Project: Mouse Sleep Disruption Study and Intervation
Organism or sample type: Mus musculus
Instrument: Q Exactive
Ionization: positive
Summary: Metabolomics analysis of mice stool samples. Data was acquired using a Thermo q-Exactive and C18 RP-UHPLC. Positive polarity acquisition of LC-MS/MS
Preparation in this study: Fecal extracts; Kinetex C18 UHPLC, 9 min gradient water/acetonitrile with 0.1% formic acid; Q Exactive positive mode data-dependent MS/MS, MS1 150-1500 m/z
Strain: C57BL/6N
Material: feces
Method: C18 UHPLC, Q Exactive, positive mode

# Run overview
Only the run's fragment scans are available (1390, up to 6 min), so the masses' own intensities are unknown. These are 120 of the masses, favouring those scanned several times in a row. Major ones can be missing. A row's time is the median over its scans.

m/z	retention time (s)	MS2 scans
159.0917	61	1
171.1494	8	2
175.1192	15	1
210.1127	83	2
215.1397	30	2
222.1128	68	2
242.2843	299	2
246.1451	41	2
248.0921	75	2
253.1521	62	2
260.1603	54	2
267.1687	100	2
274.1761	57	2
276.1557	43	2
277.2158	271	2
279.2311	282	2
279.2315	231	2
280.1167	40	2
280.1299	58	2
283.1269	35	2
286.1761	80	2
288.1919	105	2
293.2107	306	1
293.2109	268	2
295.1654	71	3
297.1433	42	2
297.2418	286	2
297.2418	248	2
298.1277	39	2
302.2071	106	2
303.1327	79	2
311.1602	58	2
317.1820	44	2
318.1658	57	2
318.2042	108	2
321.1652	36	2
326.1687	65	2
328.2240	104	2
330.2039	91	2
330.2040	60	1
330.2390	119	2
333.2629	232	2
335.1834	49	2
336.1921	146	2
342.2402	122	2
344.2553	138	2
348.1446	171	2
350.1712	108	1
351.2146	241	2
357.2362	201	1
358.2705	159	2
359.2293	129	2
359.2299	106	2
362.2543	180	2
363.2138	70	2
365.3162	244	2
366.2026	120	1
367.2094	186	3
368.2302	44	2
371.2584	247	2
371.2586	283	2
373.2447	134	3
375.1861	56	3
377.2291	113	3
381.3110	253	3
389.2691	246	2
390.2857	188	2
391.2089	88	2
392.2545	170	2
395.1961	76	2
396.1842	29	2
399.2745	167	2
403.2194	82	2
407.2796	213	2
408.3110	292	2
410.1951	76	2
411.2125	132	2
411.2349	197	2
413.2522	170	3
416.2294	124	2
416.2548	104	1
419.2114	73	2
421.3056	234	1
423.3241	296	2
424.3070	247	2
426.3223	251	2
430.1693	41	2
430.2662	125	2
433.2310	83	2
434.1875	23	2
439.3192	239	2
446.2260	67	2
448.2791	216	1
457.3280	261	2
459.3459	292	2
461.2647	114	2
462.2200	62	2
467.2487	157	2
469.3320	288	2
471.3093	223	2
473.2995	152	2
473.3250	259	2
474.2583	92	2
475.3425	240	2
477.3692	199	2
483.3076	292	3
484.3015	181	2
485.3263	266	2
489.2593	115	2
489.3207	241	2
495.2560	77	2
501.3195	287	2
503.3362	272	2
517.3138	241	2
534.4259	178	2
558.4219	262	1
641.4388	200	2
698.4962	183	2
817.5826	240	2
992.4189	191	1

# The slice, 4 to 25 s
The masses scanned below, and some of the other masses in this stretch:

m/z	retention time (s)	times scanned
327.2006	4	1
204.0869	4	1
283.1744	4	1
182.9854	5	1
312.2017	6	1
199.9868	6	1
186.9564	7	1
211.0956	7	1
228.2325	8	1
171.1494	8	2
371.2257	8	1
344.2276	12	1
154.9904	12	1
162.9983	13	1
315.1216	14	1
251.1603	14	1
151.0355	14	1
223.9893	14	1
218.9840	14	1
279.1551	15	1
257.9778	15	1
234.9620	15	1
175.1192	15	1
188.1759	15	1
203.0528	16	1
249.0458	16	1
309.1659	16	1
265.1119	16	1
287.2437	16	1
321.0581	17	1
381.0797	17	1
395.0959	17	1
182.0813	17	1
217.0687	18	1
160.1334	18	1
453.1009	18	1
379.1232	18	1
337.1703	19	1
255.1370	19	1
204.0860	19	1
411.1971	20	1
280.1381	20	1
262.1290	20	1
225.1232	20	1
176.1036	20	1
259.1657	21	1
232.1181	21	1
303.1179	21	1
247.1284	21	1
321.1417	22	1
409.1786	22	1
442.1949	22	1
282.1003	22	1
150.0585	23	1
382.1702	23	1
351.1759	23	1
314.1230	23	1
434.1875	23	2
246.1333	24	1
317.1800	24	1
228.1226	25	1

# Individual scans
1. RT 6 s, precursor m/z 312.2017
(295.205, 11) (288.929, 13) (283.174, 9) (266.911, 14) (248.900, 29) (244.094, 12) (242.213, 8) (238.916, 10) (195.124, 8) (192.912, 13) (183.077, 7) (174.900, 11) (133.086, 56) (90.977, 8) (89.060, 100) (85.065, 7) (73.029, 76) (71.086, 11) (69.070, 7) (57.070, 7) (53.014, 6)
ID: Ion C13H30NO7+, likely [M+NH4]+ of C13H26O7; structure open. This scan alone may not settle the call. Confidence 0.84.
Assigned peaks:
- m/z 57.070 C4H9+
- m/z 69.070 C5H9+
- m/z 71.086 C5H11+
- m/z 73.029 C3H5O2+
- m/z 85.065 C5H9O+
- m/z 89.060 C4H9O2+
- m/z 133.086 C6H13O3+ loss of C7H17NO4
- m/z 195.124 C8H19O5+ loss of C5H11NO2
- m/z 283.174 C12H27O7+ loss of CH3N
Possible structures for C13H26O7 [M+NH4]+ (probability):
- O=CCCOCCOCCOCCOCCOCCO (in silico), p=14%
- OCCOCCOCCOCCOCCOCC1CO1, p=5%
- other, p=81%

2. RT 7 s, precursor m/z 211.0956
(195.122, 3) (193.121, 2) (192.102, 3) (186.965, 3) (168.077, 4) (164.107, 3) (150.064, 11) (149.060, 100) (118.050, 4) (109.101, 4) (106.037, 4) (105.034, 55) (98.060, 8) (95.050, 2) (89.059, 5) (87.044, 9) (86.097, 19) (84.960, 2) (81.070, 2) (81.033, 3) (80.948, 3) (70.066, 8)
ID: Small ions: 87.044 C4H7O2+, 70.066 C4H8N+.

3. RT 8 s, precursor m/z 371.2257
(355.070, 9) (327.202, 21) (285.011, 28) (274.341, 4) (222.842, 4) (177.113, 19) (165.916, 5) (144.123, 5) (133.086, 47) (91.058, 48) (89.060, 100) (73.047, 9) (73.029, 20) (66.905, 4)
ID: Likely Octaethylene glycol, OCCOCCOCCOCCOCCOCCOCCOCCO (C16H34O9, [M+H]+). Confidence 0.89. Class: Organooxygen compounds.
Assigned peaks:
- m/z 73.029 C3H5O2+
- m/z 89.060 C4H9O2+ (piece *CCOCCO)
- m/z 133.086 C6H13O3+ (piece *CCOCCOCCO)
- m/z 177.113 C8H17O4+ (piece *CCOCCOCCOCCO)
- m/z 327.202 C14H31O8+ loss of C2H4O
Possible structures for C16H34O9 [M+H]+ (probability):
- Octaethylene glycol, OCCOCCOCCOCCOCCOCCOCCOCCO, p=89%
- other, p=11%

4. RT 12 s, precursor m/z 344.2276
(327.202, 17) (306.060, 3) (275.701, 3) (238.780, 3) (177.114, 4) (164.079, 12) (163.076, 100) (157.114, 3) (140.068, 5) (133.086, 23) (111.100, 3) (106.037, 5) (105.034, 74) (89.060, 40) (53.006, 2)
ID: Likely heptaethylene glycol, OCCOCCOCCOCCOCCOCCOCCO (C14H30O8, [M+NH4]+). Confidence 0.88. Class: Organooxygen compounds.
Assigned peaks:
- m/z 89.060 C4H9O2+ (piece *CCOCCO)
- m/z 105.034 C7H5O+
- m/z 133.086 C6H13O3+ (piece *CCOCCOCCO)
- m/z 163.076 C10H11O2+
- m/z 327.202 C14H31O8+ loss of NH3
Possible structures for C14H30O8 [M+NH4]+ (probability):
- heptaethylene glycol, OCCOCCOCCOCCOCCOCCOCCO, p=88%
- other, p=12%

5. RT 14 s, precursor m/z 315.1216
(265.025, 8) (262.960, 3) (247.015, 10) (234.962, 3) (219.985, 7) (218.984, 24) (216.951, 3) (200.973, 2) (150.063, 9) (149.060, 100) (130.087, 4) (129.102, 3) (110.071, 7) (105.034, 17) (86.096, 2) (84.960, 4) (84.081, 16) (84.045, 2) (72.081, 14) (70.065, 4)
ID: Small ions: 84.081 C5H10N+, 72.081 C4H10N+. Often a marker: 84.081 (lysine or pipecolate immonium); isomers are possible.

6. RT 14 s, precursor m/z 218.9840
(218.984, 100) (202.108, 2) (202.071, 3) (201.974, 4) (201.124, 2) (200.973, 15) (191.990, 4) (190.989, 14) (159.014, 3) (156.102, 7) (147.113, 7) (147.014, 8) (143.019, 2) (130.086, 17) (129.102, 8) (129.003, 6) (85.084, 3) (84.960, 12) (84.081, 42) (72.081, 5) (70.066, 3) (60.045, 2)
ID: Best ion formula, uncertain: C7H4N2NaO3S+. The call may need more than this one scan.

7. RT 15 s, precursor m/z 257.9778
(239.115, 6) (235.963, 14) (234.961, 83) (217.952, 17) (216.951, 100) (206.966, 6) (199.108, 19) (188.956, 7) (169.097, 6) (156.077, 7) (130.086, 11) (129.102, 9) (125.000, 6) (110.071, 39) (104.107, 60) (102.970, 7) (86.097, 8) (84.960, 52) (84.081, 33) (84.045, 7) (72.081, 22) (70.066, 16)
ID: Reads as inorganic or metal-containing ion. This scan alone may not settle the call. Confidence 0.74.

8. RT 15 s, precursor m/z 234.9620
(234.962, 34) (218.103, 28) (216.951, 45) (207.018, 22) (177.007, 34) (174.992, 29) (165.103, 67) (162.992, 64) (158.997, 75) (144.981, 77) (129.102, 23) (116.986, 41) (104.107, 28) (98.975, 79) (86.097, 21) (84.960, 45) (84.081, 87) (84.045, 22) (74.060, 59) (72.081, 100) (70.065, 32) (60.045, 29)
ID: Reads as inorganic or metal-containing ion. This scan alone may not settle the call. Confidence 0.77.

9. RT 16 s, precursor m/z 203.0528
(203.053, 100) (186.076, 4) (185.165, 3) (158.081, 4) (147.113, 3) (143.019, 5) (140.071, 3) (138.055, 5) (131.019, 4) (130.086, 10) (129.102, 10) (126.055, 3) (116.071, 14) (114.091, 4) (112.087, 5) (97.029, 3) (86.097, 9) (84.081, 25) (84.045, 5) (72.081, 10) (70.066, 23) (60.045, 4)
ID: Small ions: 84.045 C4H6NO+, 60.045 C2H6NO+. Often a marker: 84.045 (glutamate or glutamine fragment); isomers are possible.

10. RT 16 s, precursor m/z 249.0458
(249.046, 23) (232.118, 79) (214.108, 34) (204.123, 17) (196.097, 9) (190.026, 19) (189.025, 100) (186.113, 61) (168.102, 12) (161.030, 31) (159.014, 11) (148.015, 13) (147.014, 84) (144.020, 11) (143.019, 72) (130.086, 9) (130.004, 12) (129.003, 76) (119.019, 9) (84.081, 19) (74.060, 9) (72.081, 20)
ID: Mass differences fit C2H4O2 to 189.025.

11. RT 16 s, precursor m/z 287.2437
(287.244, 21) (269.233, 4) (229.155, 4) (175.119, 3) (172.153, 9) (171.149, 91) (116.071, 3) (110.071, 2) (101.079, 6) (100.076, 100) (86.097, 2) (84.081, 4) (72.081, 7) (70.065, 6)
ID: Likely N1,N12-Diacetylspermine, CC(=O)NCCCNCCCCNCCCNC(C)=O (C14H30N4O2, [M+H]+). Confidence 0.73. Class: Carboximidic acids and derivatives.
Assigned peaks:
- m/z 70.065 C4H8N+
- m/z 72.081 C4H10N+
- m/z 84.081 C5H10N+
- m/z 100.076 C5H10NO+ (piece *CCCNC(C)=O)
- m/z 171.149 C9H19N2O+ (piece *CCCCNCCCNC(C)=O)
- m/z 269.233 C14H29N4O+ loss of H2O
- m/z 287.244 C14H31N4O2+ precursor
Possible structures for C14H30N4O2 [M+H]+ (probability):
- N1,N12-Diacetylspermine, CC(=O)NCCCNCCCCNCCCNC(C)=O, p=73%
- other, p=27%

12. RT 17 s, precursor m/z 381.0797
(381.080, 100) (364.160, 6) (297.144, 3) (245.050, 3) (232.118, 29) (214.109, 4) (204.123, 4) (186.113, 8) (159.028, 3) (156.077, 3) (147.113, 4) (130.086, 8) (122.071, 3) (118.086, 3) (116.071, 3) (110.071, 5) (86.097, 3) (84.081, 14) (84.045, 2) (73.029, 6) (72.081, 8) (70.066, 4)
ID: Small ions: 118.086 C5H12NO2+, 116.071 C5H10NO2+, 86.097 C5H12N+, 84.081 C5H10N+, 84.045 C4H6NO+, 73.029 C3H5O2+, 72.081 C4H10N+, 70.066 C4H8N+. Often a marker: 84.081 (lysine or pipecolate immonium), 70.066 (proline immonium); isomers are possible.

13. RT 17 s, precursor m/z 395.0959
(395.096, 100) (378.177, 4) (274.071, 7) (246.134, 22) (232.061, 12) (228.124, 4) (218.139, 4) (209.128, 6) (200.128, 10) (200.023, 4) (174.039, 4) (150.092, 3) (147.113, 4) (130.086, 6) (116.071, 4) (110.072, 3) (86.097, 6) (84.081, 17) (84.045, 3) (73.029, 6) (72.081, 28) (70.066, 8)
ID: Small ions: 116.071 C5H10NO2+, 86.097 C5H12N+, 84.081 C5H10N+, 84.045 C4H6NO+, 73.029 C3H5O2+, 72.081 C4H10N+, 70.066 C4H8N+. Often a marker: 86.097 (leucine or isoleucine immonium), 84.081 (lysine or pipecolate immonium), 70.066 (proline immonium); isomers are possible. Tentative formulas, best first: C12H20N4O9P+ 0.09.

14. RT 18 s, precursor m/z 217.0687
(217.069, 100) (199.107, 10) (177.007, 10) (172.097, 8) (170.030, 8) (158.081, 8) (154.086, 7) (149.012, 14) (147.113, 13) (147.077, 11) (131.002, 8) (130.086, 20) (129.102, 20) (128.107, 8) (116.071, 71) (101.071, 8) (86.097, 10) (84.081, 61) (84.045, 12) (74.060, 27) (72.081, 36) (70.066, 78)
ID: Small ions: 101.071 C4H9N2O+, 84.045 C4H6NO+, 74.060 C3H8NO+, 70.066 C4H8N+. Often a marker: 84.045 (glutamate or glutamine fragment), 70.066 (proline immonium); isomers are possible.

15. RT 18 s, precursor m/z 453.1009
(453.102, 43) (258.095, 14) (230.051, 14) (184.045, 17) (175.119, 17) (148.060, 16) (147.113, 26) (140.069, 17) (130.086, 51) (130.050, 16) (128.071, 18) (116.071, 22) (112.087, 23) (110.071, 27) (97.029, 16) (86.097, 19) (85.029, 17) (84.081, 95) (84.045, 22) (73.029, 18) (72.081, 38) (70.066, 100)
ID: Small ions: 130.050 C5H8NO3+, 116.071 C5H10NO2+, 86.097 C5H12N+, 85.029 C4H5O2+, 84.081 C5H10N+, 84.045 C4H6NO+, 73.029 C3H5O2+, 72.081 C4H10N+, 70.066 C4H8N+. Often a marker: 86.097 (leucine or isoleucine immonium), 84.081 (lysine or pipecolate immonium), 84.045 (glutamate or glutamine fragment); isomers are possible.

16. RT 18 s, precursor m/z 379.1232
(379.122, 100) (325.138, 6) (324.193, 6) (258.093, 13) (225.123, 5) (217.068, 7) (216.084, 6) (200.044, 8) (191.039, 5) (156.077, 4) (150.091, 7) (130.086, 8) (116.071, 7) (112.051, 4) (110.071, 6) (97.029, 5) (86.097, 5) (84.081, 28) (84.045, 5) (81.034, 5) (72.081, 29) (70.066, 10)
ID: Small ions: 116.071 C5H10NO2+, 86.097 C5H12N+, 84.081 C5H10N+, 84.045 C4H6NO+, 72.081 C4H10N+, 70.066 C4H8N+. Often a marker: 86.097 (leucine or isoleucine immonium), 84.081 (lysine or pipecolate immonium), 84.045 (glutamate or glutamine fragment); isomers are possible.

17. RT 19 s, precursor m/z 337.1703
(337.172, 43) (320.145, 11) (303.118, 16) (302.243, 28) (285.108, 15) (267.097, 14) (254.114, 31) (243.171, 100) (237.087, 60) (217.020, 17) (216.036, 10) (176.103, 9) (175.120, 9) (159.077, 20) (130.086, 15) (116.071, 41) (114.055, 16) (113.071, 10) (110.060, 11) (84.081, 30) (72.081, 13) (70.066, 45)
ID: Best ion formula, uncertain: C12H25N4O7+. This scan alone may not settle the call. Confidence 0.69.
Assigned peaks:
- m/z 70.066 C4H8N+
- m/z 72.081 C4H10N+
- m/z 84.081 C5H10N+
- m/z 110.060 C6H8NO+
- m/z 113.071 C5H9N2O+
- m/z 114.055 C5H8NO2+
- m/z 116.071 C5H10NO2+
- m/z 159.077 C6H11N2O3+ loss of C6H14N2O4
- m/z 175.120 C6H15N4O2+ loss of C6H10O5
- m/z 176.103 C6H14N3O3+ loss of C6H11NO4
- m/z 237.087 C11H13N2O4+
- m/z 254.114 C11H16N3O4+
- m/z 320.145 C12H22N3O7+ loss of NH3
- m/z 337.172 C12H25N4O7+ precursor

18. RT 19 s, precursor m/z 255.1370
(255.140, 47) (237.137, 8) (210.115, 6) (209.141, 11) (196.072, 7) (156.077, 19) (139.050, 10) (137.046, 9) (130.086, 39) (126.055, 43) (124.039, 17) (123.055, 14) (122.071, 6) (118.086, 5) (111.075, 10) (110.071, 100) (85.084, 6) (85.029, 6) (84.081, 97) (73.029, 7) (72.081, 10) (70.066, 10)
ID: Small ions: 85.029 C4H5O2+, 84.081 C5H10N+, 73.029 C3H5O2+, 72.081 C4H10N+, 70.066 C4H8N+. Often a marker: 84.081 (lysine or pipecolate immonium); isomers are possible.

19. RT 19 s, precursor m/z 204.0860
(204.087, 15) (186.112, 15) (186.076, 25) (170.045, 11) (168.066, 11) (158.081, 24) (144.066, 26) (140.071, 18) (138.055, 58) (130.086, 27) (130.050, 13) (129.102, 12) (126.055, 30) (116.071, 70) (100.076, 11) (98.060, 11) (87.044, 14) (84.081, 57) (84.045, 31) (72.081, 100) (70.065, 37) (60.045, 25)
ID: Ion C8H14NO5+, likely [M+H]+ of C8H13NO5; structure open. Confidence 0.75. Class: Carboxylic acids and derivatives.
Assigned peaks:
- m/z 60.045 C2H6NO+ loss of C6H8O4
- m/z 70.065 C4H8N+ loss of C4H6O5
- m/z 72.081 C4H10N+ loss of C4H4O5
- m/z 84.045 C4H6NO+ loss of C4H8O4
- m/z 84.081 C5H10N+ loss of C3H4O5
- m/z 87.044 C4H7O2+ loss of C4H7NO3
- m/z 98.060 C5H8NO+ loss of C3H6O4
- m/z 100.076 C5H10NO+ loss of C3H4O4
- m/z 116.071 C5H10NO2+ loss of C3H4O3
- m/z 126.055 C6H8NO2+ loss of C2H6O3
- m/z 130.050 C5H8NO3+ loss of C3H6O2
- m/z 138.055 C7H8NO2+
- m/z 140.071 C7H10NO2+ loss of CH2O2 + H2O
- m/z 144.066 C6H10NO3+ loss of C2H4O2
- m/z 158.081 C7H12NO3+ loss of CH2O2
- m/z 168.066 C8H10NO3+ loss of 2 H2O
- m/z 170.045 C7H8NO4+
- m/z 186.076 C8H12NO4+ loss of H2O
- m/z 204.087 C8H14NO5+ precursor

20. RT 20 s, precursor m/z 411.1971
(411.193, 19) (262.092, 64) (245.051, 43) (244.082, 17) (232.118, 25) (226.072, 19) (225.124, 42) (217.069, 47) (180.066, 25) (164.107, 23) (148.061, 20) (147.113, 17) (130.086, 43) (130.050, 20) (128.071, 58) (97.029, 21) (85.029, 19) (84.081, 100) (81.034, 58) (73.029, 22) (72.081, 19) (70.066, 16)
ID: Best ion formula, uncertain: C16H31N2O10+. Confidence 0.50.
Assigned peaks:
- m/z 70.066 C4H8N+
- m/z 72.081 C4H10N+
- m/z 73.029 C3H5O2+
- m/z 81.034 C5H5O+
- m/z 84.081 C5H10N+
- m/z 85.029 C4H5O2+
- m/z 97.029 C5H5O2+
- m/z 128.071 C6H10NO2+
- m/z 130.050 C5H8NO3+
- m/z 147.113 C6H15N2O2+
- m/z 148.061 C5H10NO4+
- m/z 164.107 C10H14NO+
- m/z 180.066 C9H10NO3+
- m/z 225.124 C11H17N2O3+
- m/z 226.072 C10H12NO5+
- m/z 232.118 C10H18NO5+ loss of C6H13NO5
- m/z 245.051 C6H13O10+ loss of C10H18N2
- m/z 262.092 C10H16NO7+ loss of C6H15NO3
- m/z 411.193 C16H31N2O10+ precursor

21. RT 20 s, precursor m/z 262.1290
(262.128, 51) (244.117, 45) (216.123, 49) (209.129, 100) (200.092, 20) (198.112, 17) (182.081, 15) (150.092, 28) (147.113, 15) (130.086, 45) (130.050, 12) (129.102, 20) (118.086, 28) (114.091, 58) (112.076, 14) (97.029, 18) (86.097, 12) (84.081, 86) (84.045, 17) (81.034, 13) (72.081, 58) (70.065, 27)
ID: Ion formula C11H20NO6+; adduct and structure open. Confidence 0.97. Class: Carboxylic acids and derivatives. This scan alone may not settle the call.
Assigned peaks:
- m/z 70.065 C4H8N+ loss of C7H12O6
- m/z 72.081 C4H10N+ loss of C7H10O6
- m/z 81.034 C5H5O+ loss of C6H15NO5
- m/z 84.045 C4H6NO+ loss of C7H14O5
- m/z 84.081 C5H10N+ loss of C6H10O6
- m/z 86.097 C5H12N+ loss of C6H8O6
- m/z 97.029 C5H5O2+ loss of C6H15NO4
- m/z 112.076 C6H10NO+ loss of C5H10O5
- m/z 114.091 C6H12NO+ loss of C5H8O5
- m/z 118.086 C5H12NO2+ loss of C6H8O4
- m/z 130.050 C5H8NO3+ loss of C6H12O3
- m/z 150.092 C9H12NO+
- m/z 182.081 C9H12NO3+
- m/z 198.112 C10H16NO3+ loss of CH2O2 + H2O
- m/z 200.092 C9H14NO4+ loss of C2H6O2
- m/z 216.123 C10H18NO4+ loss of CH2O2
- m/z 244.117 C11H18NO5+ loss of H2O
- m/z 262.128 C11H20NO6+ precursor

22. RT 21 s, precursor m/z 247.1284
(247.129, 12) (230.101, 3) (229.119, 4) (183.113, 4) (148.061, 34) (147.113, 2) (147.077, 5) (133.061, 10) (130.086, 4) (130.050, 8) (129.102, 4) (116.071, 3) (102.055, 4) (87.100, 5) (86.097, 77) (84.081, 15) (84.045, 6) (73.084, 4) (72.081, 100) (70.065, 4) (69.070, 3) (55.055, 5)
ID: Ion C10H19N2O5+, likely [M+H]+ of C10H18N2O5; structure open. Confidence 0.96. Class: Carboxylic acids and derivatives.
Assigned peaks:
- m/z 55.055 C4H7+ loss of C6H12N2O5
- m/z 72.081 C4H10N+ loss of C6H9NO5
- m/z 84.045 C4H6NO+ loss of C6H13NO4
- m/z 84.081 C5H10N+ loss of C5H9NO5
- m/z 86.097 C5H12N+ loss of C5H7NO5
- m/z 130.050 C5H8NO3+ loss of C5H11NO2
- m/z 133.061 C4H9N2O3+ loss of C6H10O2
- m/z 147.077 C5H11N2O3+ loss of C5H8O2
- m/z 148.061 C5H10NO4+ loss of C5H9NO
- m/z 183.113 C9H15N2O2+ loss of CH2O2 + H2O
- m/z 247.129 C10H19N2O5+ precursor
Possible structures for C10H18N2O5 [M+H]+ (probability):
- Ile-Asp, CCC(C)C(N)C(=O)NC(CC(=O)O)C(=O)O, p=13%
- Leu-Asp, CC(C)CC(N)C(=O)NC(CC(=O)O)C(=O)O, p=11%
- Asp-Ile, CCC(C)C(NC(=O)C(N)CC(=O)O)C(=O)O, p=7%
- other, p=69%

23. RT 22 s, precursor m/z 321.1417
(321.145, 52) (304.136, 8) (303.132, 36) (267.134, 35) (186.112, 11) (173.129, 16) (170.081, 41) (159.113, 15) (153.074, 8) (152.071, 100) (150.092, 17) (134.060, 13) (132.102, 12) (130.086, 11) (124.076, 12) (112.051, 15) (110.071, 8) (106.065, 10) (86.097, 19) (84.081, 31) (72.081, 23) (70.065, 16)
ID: Mass differences fit H2O to 303.132. Small ions: 106.065 C7H8N+, 86.097 C5H12N+, 84.081 C5H10N+, 72.081 C4H10N+, 70.065 C4H8N+. Often a marker: 86.097 (leucine or isoleucine immonium), 84.081 (lysine or pipecolate immonium), 70.065 (proline immonium); isomers are possible. Tentative formulas, best first: C14H22N2NaO5+ 0.33.

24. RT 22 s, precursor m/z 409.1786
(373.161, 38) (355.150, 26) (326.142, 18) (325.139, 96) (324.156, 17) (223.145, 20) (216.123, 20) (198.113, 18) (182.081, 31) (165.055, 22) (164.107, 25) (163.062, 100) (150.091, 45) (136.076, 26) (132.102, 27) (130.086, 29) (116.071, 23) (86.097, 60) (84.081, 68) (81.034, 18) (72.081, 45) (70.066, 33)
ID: Small ions: 116.071 C5H10NO2+, 86.097 C5H12N+, 84.081 C5H10N+, 72.081 C4H10N+, 70.066 C4H8N+. Often a marker: 86.097 (leucine or isoleucine immonium), 84.081 (lysine or pipecolate immonium), 70.066 (proline immonium); isomers are possible.

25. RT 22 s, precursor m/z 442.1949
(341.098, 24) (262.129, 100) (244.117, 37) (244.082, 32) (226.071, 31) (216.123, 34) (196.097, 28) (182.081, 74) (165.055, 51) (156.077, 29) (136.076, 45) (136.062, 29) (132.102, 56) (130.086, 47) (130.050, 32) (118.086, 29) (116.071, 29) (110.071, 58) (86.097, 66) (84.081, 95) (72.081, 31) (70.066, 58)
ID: Best ion formula, uncertain: C17H32NO12+. This scan alone may not settle the call. Confidence 0.50.
Assigned peaks:
- m/z 70.066 C4H8N+
- m/z 72.081 C4H10N+
- m/z 84.081 C5H10N+
- m/z 86.097 C5H12N+
- m/z 116.071 C5H10NO2+
- m/z 118.086 C5H12NO2+
- m/z 130.050 C5H8NO3+
- m/z 132.102 C6H14NO2+
- m/z 136.076 C8H10NO+
- m/z 165.055 C9H9O3+
- m/z 182.081 C9H12NO3+
- m/z 196.097 C10H14NO3+
- m/z 216.123 C10H18NO4+
- m/z 226.071 C10H12NO5+
- m/z 244.117 C11H18NO5+ loss of C6H14O7
- m/z 262.129 C11H20NO6+ loss of C6H12O6

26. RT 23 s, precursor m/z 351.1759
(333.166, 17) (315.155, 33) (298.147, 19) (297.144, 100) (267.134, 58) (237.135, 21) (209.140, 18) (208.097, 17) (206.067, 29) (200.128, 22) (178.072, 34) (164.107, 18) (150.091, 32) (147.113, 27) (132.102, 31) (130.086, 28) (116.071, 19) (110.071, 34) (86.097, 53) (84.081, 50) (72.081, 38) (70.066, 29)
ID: Ion C14H27N2O8+, likely [M+H]+ of C14H26N2O8; structure open. Confidence 0.89.
Assigned peaks:
- m/z 70.066 C4H8N+
- m/z 72.081 C4H10N+
- m/z 84.081 C5H10N+
- m/z 86.097 C5H12N+
- m/z 116.071 C5H10NO2+
- m/z 132.102 C6H14NO2+
- m/z 147.113 C6H15N2O2+
- m/z 150.091 C9H12NO+
- m/z 164.107 C10H14NO+
- m/z 200.128 C10H18NO3+ loss of C4H9NO5
- m/z 206.067 C7H12NO6+ loss of C7H15NO2
- m/z 208.097 C11H14NO3+
- m/z 209.140 C12H19NO2+•
- m/z 237.135 C10H21O6+ loss of C4H6N2O2
- m/z 267.134 C13H19N2O4+
- m/z 297.144 C14H21N2O5+ loss of 3 H2O
- m/z 315.155 C14H23N2O6+ loss of 2 H2O
- m/z 333.166 C14H25N2O7+ loss of H2O

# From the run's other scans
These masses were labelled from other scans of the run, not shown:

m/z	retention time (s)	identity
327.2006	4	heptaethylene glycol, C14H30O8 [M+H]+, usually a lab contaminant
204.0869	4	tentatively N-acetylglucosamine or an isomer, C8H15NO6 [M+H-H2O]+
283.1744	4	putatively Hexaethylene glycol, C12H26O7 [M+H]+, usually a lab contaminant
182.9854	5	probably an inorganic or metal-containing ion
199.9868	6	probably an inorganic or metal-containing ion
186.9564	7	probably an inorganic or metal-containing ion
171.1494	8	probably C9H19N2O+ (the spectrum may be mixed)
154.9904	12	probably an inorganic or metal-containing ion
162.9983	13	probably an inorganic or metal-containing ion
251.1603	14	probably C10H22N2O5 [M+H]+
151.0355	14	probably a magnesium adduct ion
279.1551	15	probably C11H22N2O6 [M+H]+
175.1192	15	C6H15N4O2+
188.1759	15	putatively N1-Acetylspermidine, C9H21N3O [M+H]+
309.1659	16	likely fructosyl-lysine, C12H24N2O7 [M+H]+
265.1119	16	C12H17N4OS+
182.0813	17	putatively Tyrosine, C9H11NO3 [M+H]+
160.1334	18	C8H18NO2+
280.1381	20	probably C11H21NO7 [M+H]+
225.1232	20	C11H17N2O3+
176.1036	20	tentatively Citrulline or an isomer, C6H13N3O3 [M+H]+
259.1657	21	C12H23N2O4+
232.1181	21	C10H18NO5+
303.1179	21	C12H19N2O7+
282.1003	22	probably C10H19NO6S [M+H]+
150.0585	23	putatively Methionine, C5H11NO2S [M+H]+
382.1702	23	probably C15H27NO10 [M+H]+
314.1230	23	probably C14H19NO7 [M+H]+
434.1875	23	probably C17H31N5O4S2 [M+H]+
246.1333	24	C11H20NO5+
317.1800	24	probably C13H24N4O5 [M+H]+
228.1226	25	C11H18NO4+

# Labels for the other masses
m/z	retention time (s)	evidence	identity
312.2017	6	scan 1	probably C13H26O7 [M+NH4]+
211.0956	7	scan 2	unknown
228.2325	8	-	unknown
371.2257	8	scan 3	likely Octaethylene glycol, C16H34O9 [M+H]+, usually a lab contaminant
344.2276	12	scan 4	likely heptaethylene glycol, C14H30O8 [M+NH4]+, usually a lab contaminant
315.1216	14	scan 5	unknown
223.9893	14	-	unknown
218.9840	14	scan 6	tentatively C7H4N2NaO3S+
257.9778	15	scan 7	probably an inorganic or metal-containing ion
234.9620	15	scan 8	probably an inorganic or metal-containing ion
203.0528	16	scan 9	unknown
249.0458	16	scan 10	unknown
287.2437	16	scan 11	likely N1,N12-Diacetylspermine, C14H30N4O2 [M+H]+
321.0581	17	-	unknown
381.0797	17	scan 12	unknown
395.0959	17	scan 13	unknown
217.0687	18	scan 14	unknown
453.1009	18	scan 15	unknown
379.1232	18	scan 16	unknown
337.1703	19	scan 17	tentatively C12H25N4O7+
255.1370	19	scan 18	unknown
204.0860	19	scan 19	probably C8H13NO5 [M+H]+
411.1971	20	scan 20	tentatively C16H31N2O10+
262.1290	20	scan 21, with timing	probably [M+H-H2O]+ of the molecule that gives 280.1381 (C11H21NO7)
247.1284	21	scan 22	probably C10H18N2O5 [M+H]+
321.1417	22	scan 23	unknown
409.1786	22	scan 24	unknown
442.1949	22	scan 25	tentatively C17H32NO12+
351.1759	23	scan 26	probably C14H26N2O8 [M+H]+

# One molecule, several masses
- At 20 s, 2 masses probably come from one molecule, C11H21NO7: 280.1381 [M+H]+ and 262.1290 [M+H-H2O]+.